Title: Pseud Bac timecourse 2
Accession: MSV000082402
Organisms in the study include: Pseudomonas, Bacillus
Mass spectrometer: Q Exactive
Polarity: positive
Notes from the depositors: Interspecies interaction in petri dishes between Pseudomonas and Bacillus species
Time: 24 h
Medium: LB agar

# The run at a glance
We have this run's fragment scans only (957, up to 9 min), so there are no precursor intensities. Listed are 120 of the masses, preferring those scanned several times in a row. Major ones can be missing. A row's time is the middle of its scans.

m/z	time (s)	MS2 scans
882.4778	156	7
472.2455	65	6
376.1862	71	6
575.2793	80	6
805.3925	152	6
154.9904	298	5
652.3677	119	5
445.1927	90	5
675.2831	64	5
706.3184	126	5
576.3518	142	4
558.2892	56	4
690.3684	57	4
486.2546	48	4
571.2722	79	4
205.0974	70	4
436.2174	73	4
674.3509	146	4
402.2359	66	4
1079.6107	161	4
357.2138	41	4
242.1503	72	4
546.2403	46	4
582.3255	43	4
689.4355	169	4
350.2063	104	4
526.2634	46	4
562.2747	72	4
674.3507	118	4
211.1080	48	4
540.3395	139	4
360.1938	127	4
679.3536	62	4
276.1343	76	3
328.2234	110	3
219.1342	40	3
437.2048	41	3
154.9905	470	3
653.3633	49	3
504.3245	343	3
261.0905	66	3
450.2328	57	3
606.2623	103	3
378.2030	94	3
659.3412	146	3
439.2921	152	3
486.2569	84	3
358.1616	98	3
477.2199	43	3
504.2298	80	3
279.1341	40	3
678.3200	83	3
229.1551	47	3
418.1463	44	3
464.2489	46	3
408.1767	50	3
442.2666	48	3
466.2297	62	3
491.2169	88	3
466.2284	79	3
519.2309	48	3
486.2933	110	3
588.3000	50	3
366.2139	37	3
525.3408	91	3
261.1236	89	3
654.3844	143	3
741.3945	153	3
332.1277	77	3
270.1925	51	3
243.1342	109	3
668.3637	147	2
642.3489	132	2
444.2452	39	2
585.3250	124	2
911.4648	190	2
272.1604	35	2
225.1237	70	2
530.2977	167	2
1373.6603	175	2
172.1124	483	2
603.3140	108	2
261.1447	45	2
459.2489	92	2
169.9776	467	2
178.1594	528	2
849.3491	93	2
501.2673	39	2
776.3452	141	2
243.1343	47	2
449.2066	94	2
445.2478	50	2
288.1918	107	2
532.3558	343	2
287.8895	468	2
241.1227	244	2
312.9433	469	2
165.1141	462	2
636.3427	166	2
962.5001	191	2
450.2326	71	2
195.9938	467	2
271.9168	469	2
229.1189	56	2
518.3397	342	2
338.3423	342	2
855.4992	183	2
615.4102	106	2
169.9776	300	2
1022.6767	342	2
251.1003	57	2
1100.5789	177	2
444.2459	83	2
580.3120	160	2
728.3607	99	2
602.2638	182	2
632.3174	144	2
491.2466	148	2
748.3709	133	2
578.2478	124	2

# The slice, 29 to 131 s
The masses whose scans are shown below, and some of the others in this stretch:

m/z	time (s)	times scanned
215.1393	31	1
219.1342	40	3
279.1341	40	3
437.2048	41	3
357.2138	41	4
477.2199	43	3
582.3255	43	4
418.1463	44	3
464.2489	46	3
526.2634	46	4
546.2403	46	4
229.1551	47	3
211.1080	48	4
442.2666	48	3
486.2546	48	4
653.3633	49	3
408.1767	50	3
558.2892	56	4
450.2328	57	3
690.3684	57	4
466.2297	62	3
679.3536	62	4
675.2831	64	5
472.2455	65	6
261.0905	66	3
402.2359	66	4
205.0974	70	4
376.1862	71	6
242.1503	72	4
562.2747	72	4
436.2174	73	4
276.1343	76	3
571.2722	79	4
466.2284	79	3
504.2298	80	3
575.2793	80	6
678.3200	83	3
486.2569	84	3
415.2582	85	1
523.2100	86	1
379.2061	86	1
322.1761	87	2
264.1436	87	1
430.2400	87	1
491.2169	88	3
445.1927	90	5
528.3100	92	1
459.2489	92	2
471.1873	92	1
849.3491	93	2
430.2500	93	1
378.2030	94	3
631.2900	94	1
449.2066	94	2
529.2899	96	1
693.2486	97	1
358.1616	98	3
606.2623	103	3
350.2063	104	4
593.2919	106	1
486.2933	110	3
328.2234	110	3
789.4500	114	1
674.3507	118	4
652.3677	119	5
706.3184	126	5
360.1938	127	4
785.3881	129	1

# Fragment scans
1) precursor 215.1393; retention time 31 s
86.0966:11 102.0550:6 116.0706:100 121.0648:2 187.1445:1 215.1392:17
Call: Ion C10H19N2O3+, likely [M+H]+ of C10H18N2O3; structure open. Estimated probability 0.90.
Ranked candidates for C10H18N2O3 [M+H]+: 0.28 Valylproline, CC(C)C(N)C(=O)N1CCCC1C(=O)O; 0.72 something else
Fragment ions: m/z 86.0966 C5H12N+; m/z 102.0550 C4H8NO2+; m/z 116.0706 C5H10NO2+ (loss of C5H9NO); m/z 215.1392 C10H19N2O3+ (precursor)

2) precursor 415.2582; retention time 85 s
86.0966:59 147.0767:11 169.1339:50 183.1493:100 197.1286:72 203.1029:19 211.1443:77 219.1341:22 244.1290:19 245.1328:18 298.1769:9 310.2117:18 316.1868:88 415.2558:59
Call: Ion C19H35N4O6+, likely [M+H]+ of C19H34N4O6; structure open. This scan alone may not settle the call. Estimated probability 0.75.
Fragment ions: m/z 86.0966 C5H12N+; m/z 147.0767 C5H11N2O3+; m/z 169.1339 C9H17N2O+; m/z 183.1493 C10H19N2O+; m/z 197.1286 C10H17N2O2+; m/z 203.1029 C8H15N2O4+; m/z 211.1443 C11H19N2O2+; m/z 219.1341 C9H19N2O4+; m/z 244.1290 C10H18N3O4+; m/z 298.1769 C14H24N3O4+; m/z 310.2117 C16H28N3O3+; m/z 316.1868 C14H26N3O5+ (loss of C5H9NO); m/z 415.2558 C19H35N4O6+ (precursor)

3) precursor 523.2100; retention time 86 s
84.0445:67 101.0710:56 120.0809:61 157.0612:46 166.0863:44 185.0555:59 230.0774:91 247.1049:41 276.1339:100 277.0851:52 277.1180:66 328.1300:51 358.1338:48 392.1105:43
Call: Small ions: 157.0612 C6H9N2O3+, 120.0809 C8H10N+, 101.0710 C4H9N2O+, 84.0445 C4H6NO+.

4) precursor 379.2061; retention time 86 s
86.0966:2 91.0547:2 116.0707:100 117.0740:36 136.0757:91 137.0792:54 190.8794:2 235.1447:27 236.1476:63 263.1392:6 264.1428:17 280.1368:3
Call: Tentatively Tyr-Val-Pro, CC(C)C(NC(=O)C(N)Cc1ccc(O)cc1)C(=O)N1CCCC1C(=O)O or a related isomer (C19H27N3O5, [M+H]+). The selected precursor is its M+1 isotope peak. Estimated probability 0.52.

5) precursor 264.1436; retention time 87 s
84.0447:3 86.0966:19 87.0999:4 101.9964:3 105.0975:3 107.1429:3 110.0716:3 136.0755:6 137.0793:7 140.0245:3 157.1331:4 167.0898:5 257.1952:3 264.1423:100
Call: Small ions: 86.0966 C5H12N+, 84.0447 C4H6NO+.

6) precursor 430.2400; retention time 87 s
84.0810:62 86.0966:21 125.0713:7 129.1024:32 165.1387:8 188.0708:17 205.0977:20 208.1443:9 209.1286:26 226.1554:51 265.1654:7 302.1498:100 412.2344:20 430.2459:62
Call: Small ions: 165.1387 C10H17N2+, 129.1024 C6H13N2O+, 125.0713 C6H9N2O+, 86.0966 C5H12N+, 84.0810 C5H10N+.

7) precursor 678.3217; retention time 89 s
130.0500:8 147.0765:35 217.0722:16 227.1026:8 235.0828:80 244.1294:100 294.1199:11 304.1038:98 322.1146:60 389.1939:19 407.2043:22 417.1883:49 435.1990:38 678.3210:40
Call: Tentative composition C29H44N9O10+. Estimated probability 0.85.
Fragment ions: m/z 130.0500 C5H8NO3+; m/z 147.0765 C5H11N2O3+; m/z 217.0722 C10H9N4O2+; m/z 227.1026 C10H15N2O4+; m/z 235.0828 C10H11N4O3+; m/z 244.1294 C10H18N3O4+; m/z 678.3210 C29H44N9O10+ (precursor)

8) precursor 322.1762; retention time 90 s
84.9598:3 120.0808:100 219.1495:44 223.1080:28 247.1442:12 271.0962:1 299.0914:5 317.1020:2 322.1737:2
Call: Likely Val-Phe-Gly, CC(C)C(N)C(=O)NC(Cc1ccccc1)C(=O)NCC(=O)O or a close isomer (C16H23N3O4, [M+H]+). Estimated probability 0.78. Class: Polypeptides.
Fragment ions: m/z 120.0808 C8H10N+; m/z 219.1495 C13H19N2O+; m/z 223.1080 C11H15N2O3+ (loss of C5H9NO); m/z 247.1442 C14H19N2O2+ (loss of C2H5NO2); m/z 322.1737 C16H24N3O4+ (precursor)

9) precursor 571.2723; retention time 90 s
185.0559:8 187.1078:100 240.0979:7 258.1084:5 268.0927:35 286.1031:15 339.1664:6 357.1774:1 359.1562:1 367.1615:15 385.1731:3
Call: Ion C24H39N6O10+, likely [M+H]+ of C24H38N6O10; structure open. Estimated probability 0.83.
Fragment ions: m/z 185.0559 C7H9N2O4+; m/z 187.1078 C8H15N2O3+; m/z 240.0979 C10H14N3O4+; m/z 258.1084 C10H16N3O5+; m/z 268.0927 C11H14N3O5+; m/z 286.1031 C11H16N3O6+

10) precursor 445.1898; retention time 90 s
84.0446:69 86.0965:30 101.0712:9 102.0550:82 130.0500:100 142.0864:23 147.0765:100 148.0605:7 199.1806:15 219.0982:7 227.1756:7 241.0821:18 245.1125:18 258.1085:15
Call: Small ions: 147.0765 C5H11N2O3+, 142.0864 C7H12NO2+, 130.0500 C5H8NO3+, 102.0550 C4H8NO2+, 101.0712 C4H9N2O+, 86.0965 C5H12N+, 84.0446 C4H6NO+.

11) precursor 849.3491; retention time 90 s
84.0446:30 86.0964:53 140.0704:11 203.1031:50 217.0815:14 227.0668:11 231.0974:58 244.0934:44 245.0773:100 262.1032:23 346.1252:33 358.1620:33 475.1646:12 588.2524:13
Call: Ion C33H53N8O18+, likely [M+H]+ of C33H52N8O18; structure open. Estimated probability 0.85.
Fragment ions: m/z 84.0446 C4H6NO+; m/z 86.0964 C5H12N+; m/z 140.0704 C7H10NO2+; m/z 203.1031 C8H15N2O4+; m/z 217.0815 C8H13N2O5+; m/z 231.0974 C9H15N2O5+; m/z 262.1032 C9H16N3O6+

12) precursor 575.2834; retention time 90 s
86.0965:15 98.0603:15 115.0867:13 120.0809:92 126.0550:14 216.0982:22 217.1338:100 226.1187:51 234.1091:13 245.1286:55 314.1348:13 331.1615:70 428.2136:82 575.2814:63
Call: Likely NC(=O)CCC(NC(=O)C1CCCN1C(=O)C1CCCN1C(=O)C(N)Cc1ccccc1)C(=O)NC(CO)C(=O)O or a close isomer (C27H38N6O8, [M+H]+). Estimated probability 0.72.
Fragment ions: m/z 86.0965 C5H12N+; m/z 98.0603 C5H8NO+; m/z 115.0867 C5H11N2O+; m/z 120.0809 C8H10N+; m/z 126.0550 C6H8NO2+; m/z 216.0982 C8H14N3O4+; m/z 217.1338 C13H17N2O+; m/z 226.1187 C10H16N3O3+; m/z 234.1091 C8H16N3O5+; m/z 245.1286 C14H17N2O2+; m/z 314.1348 C13H20N3O6+; m/z 331.1615 C13H23N4O6+; m/z 428.2136 C18H30N5O7+; m/z 575.2814 C27H39N6O8+ (precursor)

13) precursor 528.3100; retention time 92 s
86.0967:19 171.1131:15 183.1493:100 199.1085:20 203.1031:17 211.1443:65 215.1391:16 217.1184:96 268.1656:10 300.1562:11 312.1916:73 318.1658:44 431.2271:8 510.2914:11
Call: Small ions: 171.1131 C8H15N2O2+, 86.0967 C5H12N+.

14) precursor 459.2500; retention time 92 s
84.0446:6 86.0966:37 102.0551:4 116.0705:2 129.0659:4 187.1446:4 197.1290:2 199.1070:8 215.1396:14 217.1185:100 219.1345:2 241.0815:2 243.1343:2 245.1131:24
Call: Candidate ion formulas, none certain: C25H35N2O6+ 0.58. If right, neutral C25H34N2O6, [M+H]+. Assuming C25H35N2O6+: peaks explained: 245.1131 C10H17N2O5+, 217.1185 C9H17N2O4+, 215.1396 C10H19N2O3+, 199.1070 C9H15N2O3+, 187.1446 C9H19N2O2+, 129.0659 C5H9N2O2+, 102.0551 C4H8NO2+, 86.0966 C5H12N+, 84.0446 C4H6NO+.

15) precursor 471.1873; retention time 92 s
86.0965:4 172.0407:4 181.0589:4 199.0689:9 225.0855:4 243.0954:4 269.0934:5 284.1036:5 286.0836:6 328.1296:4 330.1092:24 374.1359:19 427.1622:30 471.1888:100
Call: Likely CSCCC(NC(=O)C(NC(=O)C(N)C(C)O)C(C)O)C(=O)N1CCCC1C(=O)O or a close isomer (C18H32N4O7S, [M+Na]+). Estimated probability 0.74.
Fragment ions: m/z 86.0965 C5H12N+; m/z 172.0407 C5H11NNaO2S+; m/z 181.0589 C6H10N2NaO3+; m/z 199.0689 C6H12N2NaO4+; m/z 225.0855 C8H14N2NaO4+; m/z 286.0836 C9H17N3NaO4S+; m/z 328.1296 C12H23N3NaO4S+; m/z 330.1092 C11H21N3NaO5S+; m/z 374.1359 C13H25N3NaO6S+ (loss of C5H7NO); m/z 427.1622 C16H28N4NaO6S+ (loss of C2H4O); m/z 471.1888 C18H32N4NaO7S+ (precursor)

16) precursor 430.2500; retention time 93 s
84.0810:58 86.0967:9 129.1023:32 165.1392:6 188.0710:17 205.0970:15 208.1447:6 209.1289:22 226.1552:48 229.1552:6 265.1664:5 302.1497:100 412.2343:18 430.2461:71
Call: Small ions: 165.1392 C10H17N2+, 129.1023 C6H13N2O+, 86.0967 C5H12N+, 84.0810 C5H10N+.

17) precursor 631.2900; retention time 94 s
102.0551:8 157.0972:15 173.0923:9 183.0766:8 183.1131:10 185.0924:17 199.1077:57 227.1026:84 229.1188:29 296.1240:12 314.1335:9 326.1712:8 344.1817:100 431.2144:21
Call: Small ions: 173.0923 C7H13N2O3+, 157.0972 C7H13N2O2+, 102.0551 C4H8NO2+.

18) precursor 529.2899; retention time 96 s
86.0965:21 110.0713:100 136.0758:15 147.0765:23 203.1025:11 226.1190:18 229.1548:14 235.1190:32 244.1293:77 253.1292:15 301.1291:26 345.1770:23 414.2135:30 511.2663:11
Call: Small ions: 147.0765 C5H11N2O3+, 136.0758 C8H10NO+, 110.0713 C5H8N3+, 86.0965 C5H12N+.

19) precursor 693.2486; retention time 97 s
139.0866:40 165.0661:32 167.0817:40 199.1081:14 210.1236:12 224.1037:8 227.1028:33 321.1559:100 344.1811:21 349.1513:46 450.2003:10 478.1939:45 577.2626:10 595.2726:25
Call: Tentative composition C26H42N6O14P+. Estimated probability 0.55.
Ranked candidates for C26H41N6O14P [M+H]+: 0.13 CC(NC(=O)C1CCC(=O)N1)C(=O)NC(COP(=O)(O)O)C(=O)N1CCCC1C(=O)NC(CCC(=O)O)C(=O)NC(C(=O)O)C(C)C (in silico); 0.87 something else
Fragment ions: m/z 165.0661 C8H9N2O2+; m/z 167.0817 C8H11N2O2+; m/z 199.1081 C9H15N2O3+; m/z 210.1236 C10H16N3O2+; m/z 224.1037 C10H14N3O3+; m/z 344.1811 C15H26N3O6+; m/z 595.2726 C26H39N6O10+ (loss of H3PO4)

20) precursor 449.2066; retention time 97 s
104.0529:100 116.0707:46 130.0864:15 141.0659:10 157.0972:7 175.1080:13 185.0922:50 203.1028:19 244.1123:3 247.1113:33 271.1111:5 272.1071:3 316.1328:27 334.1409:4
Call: Elutes with scan 15, and together they fit one molecule, C18H32N4O7S, as [M+Na]+ there and [M+H]+ here. Tentatively CSCCC(NC(=O)C(NC(=O)C(N)C(C)O)C(C)O)C(=O)N1CCCC1C(=O)O or a related isomer (C18H32N4O7S, [M+H]+). Estimated probability 0.55.
Fragment ions: m/z 104.0529 C4H10NS+; m/z 116.0707 C5H10NO2+; m/z 130.0864 C6H12NO2+; m/z 141.0659 C6H9N2O2+; m/z 157.0972 C7H13N2O2+; m/z 175.1080 C7H15N2O3+; m/z 185.0922 C8H13N2O3+; m/z 203.1028 C8H15N2O4+; m/z 247.1113 C10H19N2O3S+; m/z 271.1111 C12H19N2O3S+; m/z 316.1328 C13H22N3O4S+

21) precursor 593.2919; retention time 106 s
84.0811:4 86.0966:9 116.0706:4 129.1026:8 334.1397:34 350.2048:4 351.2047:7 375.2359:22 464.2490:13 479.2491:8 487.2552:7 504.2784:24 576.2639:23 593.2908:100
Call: Ion C25H42N6NaO9+, likely [M+Na]+ of C25H42N6O9; structure open. This scan alone may not settle the call. Estimated probability 0.90.
Fragment ions: m/z 84.0811 C5H10N+; m/z 86.0966 C5H12N+; m/z 116.0706 C5H10NO2+; m/z 129.1026 C6H13N2O+; m/z 334.1397 C16H20N3O5+; m/z 351.2047 C20H28N2NaO2+; m/z 464.2490 C20H35N5NaO6+; m/z 487.2552 C23H36N4NaO6+; m/z 504.2784 C23H39N5NaO6+ (loss of C2H3NO3); m/z 576.2639 C25H39N5NaO9+ (loss of NH3); m/z 593.2908 C25H42N6NaO9+ (precursor)

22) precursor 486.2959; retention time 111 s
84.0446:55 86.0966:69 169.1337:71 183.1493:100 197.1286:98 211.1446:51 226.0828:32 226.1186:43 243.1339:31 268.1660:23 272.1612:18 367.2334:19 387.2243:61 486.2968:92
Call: Small ions: 169.1337 C9H17N2O+, 86.0966 C5H12N+, 84.0446 C4H6NO+.

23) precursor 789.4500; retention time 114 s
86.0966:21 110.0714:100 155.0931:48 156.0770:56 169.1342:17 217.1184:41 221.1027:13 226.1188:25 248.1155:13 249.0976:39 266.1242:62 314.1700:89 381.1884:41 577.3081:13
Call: Small ions: 169.1342 C9H17N2O+, 156.0770 C6H10N3O2+, 110.0714 C5H8N3+, 86.0966 C5H12N+.

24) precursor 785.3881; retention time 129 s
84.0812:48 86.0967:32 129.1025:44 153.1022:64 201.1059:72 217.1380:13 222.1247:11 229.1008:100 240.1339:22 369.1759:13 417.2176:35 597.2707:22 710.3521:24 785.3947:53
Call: Small ions: 153.1022 C8H13N2O+, 129.1025 C6H13N2O+, 86.0967 C5H12N+, 84.0812 C5H10N+.

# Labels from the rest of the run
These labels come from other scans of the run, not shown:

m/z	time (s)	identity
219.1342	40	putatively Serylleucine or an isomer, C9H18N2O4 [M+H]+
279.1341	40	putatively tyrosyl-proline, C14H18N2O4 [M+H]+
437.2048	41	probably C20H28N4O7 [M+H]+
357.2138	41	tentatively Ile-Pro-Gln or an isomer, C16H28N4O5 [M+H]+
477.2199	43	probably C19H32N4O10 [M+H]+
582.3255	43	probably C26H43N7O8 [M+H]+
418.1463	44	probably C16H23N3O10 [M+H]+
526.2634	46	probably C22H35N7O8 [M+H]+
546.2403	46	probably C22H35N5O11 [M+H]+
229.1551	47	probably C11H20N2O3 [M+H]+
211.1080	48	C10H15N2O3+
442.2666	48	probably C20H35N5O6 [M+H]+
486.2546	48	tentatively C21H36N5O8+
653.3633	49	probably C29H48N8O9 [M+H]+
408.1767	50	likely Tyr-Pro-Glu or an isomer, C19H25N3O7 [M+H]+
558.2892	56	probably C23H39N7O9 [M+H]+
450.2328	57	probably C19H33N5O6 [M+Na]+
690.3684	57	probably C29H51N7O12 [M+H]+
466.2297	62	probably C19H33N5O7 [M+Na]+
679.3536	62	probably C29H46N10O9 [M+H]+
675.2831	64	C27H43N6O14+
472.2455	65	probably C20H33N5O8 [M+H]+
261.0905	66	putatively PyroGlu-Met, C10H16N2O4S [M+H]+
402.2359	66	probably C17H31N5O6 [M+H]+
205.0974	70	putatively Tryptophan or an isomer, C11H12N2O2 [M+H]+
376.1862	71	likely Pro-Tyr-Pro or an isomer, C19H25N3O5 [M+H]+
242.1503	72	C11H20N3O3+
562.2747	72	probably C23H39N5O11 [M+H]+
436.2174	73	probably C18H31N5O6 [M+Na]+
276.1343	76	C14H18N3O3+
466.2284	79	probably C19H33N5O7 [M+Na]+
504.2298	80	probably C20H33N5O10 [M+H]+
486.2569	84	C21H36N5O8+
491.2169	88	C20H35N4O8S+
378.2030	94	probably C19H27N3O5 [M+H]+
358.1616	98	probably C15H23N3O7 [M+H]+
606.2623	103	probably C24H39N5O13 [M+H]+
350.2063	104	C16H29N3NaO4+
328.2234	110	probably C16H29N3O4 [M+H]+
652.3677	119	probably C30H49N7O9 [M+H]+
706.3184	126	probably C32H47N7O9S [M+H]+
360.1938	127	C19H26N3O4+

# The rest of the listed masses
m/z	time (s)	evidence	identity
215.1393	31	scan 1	probably C10H18N2O3 [M+H]+
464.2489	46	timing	probably [M+Na]+ of the molecule that gives 442.2666 (C20H35N5O6)
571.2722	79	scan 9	probably C24H38N6O10 [M+H]+
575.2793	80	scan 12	likely NC(=O)CCC(NC(=O)C1CCCN1C(=O)C1CCCN1C(=O)C(N)Cc1ccccc1)C(=O)NC(CO)C(=O)O or an isomer, C27H38N6O8 [M+H]+
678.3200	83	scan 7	tentatively C29H44N9O10+
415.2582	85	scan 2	probably C19H34N4O6 [M+H]+
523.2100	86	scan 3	not assigned
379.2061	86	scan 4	perhaps an isotope peak of C19H28N3O5+
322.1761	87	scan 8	likely Val-Phe-Gly or an isomer, C16H23N3O4 [M+H]+
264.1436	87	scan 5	not assigned
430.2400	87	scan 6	not assigned
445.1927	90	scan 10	not assigned
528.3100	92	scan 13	not assigned
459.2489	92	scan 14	not assigned
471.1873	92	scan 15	likely CSCCC(NC(=O)C(NC(=O)C(N)C(C)O)C(C)O)C(=O)N1CCCC1C(=O)O or an isomer, C18H32N4O7S [M+Na]+
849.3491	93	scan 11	probably C33H52N8O18 [M+H]+
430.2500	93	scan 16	not assigned
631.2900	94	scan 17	not assigned
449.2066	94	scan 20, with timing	probably [M+H]+ of the molecule that gives 471.1873 (C18H32N4O7S)
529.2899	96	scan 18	not assigned
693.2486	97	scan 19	tentatively C26H42N6O14P+
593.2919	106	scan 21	probably C25H42N6O9 [M+Na]+
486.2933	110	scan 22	not assigned
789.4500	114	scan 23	not assigned
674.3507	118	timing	probably [M+Na]+ of the molecule that gives 652.3677 (C30H49N7O9)
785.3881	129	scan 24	not assigned

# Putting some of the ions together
- At 48 s, 2 masses probably come from one molecule, C20H35N5O6: 442.2666 [M+H]+ and 464.2489 [M+Na]+.
- At 92 s, 2 masses probably come from one molecule, likely CSCCC(NC(=O)C(NC(=O)C(N)C(C)O)C(C)O)C(=O)N1CCCC1C(=O)O or an isomer (C18H32N4O7S): 471.1873 [M+Na]+ and 449.2066 [M+H]+.
- At 119 s, 2 masses probably come from one molecule, C30H49N7O9: 652.3677 [M+H]+ and 674.3507 [M+Na]+.